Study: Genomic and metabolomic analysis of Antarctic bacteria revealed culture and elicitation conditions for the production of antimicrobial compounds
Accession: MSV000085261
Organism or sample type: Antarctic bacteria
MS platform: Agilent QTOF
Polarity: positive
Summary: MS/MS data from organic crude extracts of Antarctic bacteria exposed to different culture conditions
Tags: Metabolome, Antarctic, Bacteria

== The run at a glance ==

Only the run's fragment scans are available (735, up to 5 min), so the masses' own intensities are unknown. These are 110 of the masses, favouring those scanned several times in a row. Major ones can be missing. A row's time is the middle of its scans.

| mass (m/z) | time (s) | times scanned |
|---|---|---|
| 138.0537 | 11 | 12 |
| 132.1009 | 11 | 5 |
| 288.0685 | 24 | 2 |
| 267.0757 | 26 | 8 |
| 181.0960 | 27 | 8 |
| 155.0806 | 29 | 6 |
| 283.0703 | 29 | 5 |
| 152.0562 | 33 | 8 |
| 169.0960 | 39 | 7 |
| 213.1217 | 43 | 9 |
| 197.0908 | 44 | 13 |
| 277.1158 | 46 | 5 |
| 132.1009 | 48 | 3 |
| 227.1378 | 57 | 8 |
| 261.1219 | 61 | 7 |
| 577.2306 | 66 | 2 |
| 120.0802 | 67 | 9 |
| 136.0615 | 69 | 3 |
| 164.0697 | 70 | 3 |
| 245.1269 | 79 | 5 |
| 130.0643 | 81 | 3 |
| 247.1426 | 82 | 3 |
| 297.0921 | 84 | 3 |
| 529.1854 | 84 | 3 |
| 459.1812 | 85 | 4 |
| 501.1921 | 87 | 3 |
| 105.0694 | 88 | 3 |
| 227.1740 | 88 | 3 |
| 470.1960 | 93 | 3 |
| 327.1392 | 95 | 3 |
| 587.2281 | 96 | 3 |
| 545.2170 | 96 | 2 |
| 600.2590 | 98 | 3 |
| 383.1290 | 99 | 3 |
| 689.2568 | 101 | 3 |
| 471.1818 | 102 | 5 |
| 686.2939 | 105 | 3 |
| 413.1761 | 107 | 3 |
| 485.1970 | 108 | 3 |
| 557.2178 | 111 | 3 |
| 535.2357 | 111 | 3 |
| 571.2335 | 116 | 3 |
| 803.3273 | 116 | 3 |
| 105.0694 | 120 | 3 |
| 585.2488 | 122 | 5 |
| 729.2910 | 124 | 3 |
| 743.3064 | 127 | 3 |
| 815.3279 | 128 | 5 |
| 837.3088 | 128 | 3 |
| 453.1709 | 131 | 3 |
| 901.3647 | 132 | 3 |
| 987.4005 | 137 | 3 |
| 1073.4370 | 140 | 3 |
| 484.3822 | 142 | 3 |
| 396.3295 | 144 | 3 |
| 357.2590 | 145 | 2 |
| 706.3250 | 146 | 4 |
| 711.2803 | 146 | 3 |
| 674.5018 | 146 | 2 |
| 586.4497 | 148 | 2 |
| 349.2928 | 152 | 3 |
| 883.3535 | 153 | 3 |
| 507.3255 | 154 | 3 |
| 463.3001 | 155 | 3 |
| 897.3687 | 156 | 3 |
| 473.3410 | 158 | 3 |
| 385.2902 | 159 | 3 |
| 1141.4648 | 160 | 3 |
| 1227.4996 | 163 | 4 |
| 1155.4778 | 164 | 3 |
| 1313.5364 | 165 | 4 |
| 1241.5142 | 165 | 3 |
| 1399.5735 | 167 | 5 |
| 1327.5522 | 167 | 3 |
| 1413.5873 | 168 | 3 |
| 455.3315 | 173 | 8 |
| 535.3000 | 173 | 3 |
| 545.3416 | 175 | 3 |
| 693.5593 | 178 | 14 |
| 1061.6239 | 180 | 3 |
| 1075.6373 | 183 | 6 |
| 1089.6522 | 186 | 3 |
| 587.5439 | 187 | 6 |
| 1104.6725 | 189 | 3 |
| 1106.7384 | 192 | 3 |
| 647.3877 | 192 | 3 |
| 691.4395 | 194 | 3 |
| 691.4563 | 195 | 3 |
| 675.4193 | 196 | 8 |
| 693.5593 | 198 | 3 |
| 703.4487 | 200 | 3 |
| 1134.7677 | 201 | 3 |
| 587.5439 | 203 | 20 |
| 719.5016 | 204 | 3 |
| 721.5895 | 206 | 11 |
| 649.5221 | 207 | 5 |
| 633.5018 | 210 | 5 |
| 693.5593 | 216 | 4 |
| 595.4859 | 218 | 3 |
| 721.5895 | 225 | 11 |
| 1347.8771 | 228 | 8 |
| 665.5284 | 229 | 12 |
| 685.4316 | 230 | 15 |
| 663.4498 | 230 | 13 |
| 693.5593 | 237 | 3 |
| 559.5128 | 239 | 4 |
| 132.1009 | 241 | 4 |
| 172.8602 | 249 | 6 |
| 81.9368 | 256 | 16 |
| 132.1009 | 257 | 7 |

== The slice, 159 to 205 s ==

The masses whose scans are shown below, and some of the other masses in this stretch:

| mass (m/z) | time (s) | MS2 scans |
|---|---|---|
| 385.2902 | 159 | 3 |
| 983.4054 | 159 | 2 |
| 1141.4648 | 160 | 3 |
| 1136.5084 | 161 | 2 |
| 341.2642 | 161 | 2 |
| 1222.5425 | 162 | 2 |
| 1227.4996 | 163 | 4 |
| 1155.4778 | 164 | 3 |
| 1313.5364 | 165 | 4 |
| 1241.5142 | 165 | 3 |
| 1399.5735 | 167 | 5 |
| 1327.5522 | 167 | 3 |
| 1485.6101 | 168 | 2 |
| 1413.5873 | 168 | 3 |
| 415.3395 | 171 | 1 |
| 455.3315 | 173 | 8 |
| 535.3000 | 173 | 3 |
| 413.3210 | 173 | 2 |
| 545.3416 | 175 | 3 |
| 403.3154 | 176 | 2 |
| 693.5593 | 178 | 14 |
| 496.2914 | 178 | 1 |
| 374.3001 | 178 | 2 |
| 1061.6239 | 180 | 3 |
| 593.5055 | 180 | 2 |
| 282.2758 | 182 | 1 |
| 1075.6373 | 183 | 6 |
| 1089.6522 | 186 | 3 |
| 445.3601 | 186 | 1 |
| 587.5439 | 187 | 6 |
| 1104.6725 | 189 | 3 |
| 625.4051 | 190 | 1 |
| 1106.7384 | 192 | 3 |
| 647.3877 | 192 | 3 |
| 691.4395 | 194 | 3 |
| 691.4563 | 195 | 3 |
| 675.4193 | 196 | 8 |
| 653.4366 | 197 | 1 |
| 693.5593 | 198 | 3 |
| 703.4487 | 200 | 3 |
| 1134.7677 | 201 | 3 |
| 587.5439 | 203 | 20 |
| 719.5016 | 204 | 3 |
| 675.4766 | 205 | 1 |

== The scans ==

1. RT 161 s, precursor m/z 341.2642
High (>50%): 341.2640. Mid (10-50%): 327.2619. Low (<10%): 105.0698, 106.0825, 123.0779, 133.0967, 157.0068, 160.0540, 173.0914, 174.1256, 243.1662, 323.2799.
Composition C18H38NaO4+; not identified further. This ion alone may not settle the call.

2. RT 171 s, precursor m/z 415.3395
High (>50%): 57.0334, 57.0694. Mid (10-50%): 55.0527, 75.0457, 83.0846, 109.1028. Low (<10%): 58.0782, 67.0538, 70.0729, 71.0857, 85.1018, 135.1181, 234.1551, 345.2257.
Ion C24H47O5+, likely [M+H]+ of C24H46O5; structure open. Class: Glycerolipids.
Fragment ions:
- 55.0527: C4H7+
- 57.0334: C3H5O+
- 57.0694: C4H9+
- 67.0538: C5H7+
- 71.0857: C5H11+
- 83.0846: C6H11+
- 85.1018: C6H13+

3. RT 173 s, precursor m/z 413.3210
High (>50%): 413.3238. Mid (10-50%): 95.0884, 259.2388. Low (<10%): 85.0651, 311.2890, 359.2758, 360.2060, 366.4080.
Ion formula probably C24H45O5+. A better scan would help confirm this.

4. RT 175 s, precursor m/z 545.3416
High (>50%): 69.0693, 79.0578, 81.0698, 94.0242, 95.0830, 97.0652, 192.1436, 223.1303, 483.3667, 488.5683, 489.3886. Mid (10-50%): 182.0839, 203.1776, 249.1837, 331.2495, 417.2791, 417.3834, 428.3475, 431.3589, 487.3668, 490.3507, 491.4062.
By mass alone: 81.0698 C6H9+, 69.0693 C5H9+. Formula: undetermined. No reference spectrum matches.

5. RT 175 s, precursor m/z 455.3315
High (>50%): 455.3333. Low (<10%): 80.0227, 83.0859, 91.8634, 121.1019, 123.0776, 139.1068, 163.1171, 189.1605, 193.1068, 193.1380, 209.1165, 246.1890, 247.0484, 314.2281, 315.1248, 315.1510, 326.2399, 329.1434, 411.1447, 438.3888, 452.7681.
Ion formula probably C24H48NaO6+. A better scan would help confirm this.

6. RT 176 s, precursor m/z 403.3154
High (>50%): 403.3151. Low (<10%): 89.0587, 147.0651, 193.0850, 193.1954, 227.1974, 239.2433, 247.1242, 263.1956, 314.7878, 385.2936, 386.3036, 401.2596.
Composition C24H44NaO3+; not identified further. This ion alone may not settle the call.

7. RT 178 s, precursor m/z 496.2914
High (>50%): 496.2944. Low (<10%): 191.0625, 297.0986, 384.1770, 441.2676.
Ion formula probably C28H44NNaO3P+. This ion alone may not settle the call.

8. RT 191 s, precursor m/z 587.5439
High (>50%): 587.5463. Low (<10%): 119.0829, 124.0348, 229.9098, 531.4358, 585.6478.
Composition C36H72N2NaO2+; not identified further. This ion alone may not settle the call.

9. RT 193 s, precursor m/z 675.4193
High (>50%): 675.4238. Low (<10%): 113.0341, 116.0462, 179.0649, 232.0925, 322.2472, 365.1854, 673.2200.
Ion C40H60NaO7+, likely [M+Na]+ of C40H60O7; structure open. A better scan would help confirm this.

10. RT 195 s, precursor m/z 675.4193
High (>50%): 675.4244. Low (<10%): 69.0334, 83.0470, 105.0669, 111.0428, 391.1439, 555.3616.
Ion C40H60NaO7+, likely [M+Na]+ of C40H60O7; structure open. A better scan would help confirm this.
Fragment ions:
- 69.0334: C4H5O+
- 83.0470: C3H8NaO+
- 675.4244: C40H60NaO7+ precursor

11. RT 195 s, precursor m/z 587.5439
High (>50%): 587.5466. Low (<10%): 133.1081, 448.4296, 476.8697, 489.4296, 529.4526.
Composition C36H72N2NaO2+; not identified further. This ion alone may not settle the call.

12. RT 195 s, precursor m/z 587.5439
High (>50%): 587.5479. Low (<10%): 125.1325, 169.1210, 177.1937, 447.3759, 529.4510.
Composition C36H72N2NaO2+; not identified further. This ion alone may not settle the call.

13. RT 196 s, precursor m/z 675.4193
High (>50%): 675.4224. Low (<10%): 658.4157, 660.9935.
Ion C40H60NaO7+, likely [M+Na]+ of C40H60O7; structure open. A better scan would help confirm this.

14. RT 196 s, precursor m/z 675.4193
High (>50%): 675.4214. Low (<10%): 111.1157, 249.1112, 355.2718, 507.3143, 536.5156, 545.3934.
Ion C40H60NaO7+, likely [M+Na]+ of C40H60O7; structure open. A better scan would help confirm this.
Fragment ions:
- 111.1157: C8H15+
- 675.4214: C40H60NaO7+ precursor

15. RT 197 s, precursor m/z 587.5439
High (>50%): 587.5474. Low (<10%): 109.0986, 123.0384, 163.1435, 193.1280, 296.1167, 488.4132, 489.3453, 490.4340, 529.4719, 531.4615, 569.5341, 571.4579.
Composition C36H72N2NaO2+; not identified further. This ion alone may not settle the call.

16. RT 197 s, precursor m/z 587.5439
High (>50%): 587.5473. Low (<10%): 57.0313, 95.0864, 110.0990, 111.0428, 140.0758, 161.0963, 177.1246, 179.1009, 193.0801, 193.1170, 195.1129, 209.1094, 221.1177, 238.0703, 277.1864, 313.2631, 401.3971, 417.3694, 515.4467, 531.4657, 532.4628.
Composition C36H72N2NaO2+; not identified further. This ion alone may not settle the call.

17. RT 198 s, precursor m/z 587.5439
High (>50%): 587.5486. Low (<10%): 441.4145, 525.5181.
Ion C36H72N2NaO2+, likely [M+Na]+ of C36H72N2O2; structure open. This ion alone may not settle the call.
Fragment ions:
- 441.4145: C28H54N2Na+
- 587.5486: C36H72N2NaO2+ precursor

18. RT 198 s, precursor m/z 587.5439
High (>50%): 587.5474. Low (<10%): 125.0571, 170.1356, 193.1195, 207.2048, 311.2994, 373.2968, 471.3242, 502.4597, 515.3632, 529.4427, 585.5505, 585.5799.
Composition C36H72N2NaO2+; not identified further. This ion alone may not settle the call.

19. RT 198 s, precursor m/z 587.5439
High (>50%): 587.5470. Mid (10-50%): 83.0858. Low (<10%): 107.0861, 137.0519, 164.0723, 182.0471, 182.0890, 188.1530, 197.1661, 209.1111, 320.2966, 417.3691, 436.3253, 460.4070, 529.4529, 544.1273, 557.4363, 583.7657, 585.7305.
Ion C36H72N2NaO2+, likely [M+Na]+ of C36H72N2O2; structure open. This ion alone may not settle the call.
Fragment ions:
- 83.0858: C6H11+
- 107.0861: C8H11+
- 197.1661: C11H21N2O+
- 320.2966: C21H38NO+
- 417.3691: C26H50NaO2+
- 460.4070: C28H55NNaO2+
- 587.5470: C36H72N2NaO2+ precursor

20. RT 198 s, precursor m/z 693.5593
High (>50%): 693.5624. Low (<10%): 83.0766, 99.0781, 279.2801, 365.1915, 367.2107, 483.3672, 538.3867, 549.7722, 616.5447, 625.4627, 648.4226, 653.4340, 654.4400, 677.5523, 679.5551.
Ion formula probably C40H78NaO7+. A better scan would help confirm this.

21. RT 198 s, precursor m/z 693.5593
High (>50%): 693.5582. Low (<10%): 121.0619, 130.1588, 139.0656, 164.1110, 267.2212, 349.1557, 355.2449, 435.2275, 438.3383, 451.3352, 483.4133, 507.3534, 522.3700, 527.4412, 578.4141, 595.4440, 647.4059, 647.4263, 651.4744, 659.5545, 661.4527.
Ion formula probably C40H78NaO7+. A better scan would help confirm this.

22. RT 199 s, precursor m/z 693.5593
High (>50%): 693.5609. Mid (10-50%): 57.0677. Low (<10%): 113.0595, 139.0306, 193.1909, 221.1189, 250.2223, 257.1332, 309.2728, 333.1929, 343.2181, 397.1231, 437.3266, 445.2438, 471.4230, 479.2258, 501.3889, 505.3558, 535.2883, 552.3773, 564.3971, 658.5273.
Ion formula probably C40H78NaO7+. A better scan would help confirm this.

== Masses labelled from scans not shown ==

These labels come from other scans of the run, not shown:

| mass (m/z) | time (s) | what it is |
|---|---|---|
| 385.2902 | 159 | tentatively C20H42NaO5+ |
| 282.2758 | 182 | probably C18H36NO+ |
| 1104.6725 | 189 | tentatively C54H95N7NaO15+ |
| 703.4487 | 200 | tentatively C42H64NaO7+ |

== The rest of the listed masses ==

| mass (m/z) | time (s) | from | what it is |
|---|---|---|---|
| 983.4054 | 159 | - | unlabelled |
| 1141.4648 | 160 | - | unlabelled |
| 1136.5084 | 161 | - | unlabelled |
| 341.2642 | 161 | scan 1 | probably C18H38NaO4+ |
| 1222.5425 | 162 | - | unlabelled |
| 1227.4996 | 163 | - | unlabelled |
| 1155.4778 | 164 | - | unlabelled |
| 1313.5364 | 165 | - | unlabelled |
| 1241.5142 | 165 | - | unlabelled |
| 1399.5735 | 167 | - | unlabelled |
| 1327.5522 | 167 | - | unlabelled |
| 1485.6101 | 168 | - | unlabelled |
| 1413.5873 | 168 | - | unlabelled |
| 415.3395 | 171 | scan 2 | probably C24H46O5 [M+H]+ |
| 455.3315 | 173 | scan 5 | tentatively C24H48NaO6+ |
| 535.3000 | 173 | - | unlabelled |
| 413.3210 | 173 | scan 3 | tentatively C24H45O5+ |
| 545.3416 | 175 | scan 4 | unlabelled |
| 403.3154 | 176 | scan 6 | probably C24H44NaO3+ |
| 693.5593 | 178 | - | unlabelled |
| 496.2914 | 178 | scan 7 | tentatively C28H44NNaO3P+ |
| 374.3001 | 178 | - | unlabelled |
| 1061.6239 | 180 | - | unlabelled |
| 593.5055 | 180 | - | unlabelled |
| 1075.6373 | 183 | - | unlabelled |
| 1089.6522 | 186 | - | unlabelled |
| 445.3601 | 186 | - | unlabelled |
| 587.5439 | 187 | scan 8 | probably C36H72N2NaO2+ |
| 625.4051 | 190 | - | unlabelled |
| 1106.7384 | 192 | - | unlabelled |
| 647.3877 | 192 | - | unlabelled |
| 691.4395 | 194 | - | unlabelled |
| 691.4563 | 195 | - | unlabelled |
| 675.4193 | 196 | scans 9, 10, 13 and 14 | probably C40H60O7 [M+Na]+ |
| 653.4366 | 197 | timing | probably [M+H]+ of the molecule that gives 675.4193 (C40H60O7) |
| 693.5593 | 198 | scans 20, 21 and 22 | tentatively C40H78NaO7+ |
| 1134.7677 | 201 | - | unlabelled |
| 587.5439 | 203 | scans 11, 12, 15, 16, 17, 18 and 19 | probably C36H72N2O2 [M+Na]+ |
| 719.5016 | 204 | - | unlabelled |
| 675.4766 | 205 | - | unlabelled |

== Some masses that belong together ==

- At 196 s, 2 masses probably come from one molecule, C40H60O7: 675.4193 [M+Na]+ and 653.4366 [M+H]+.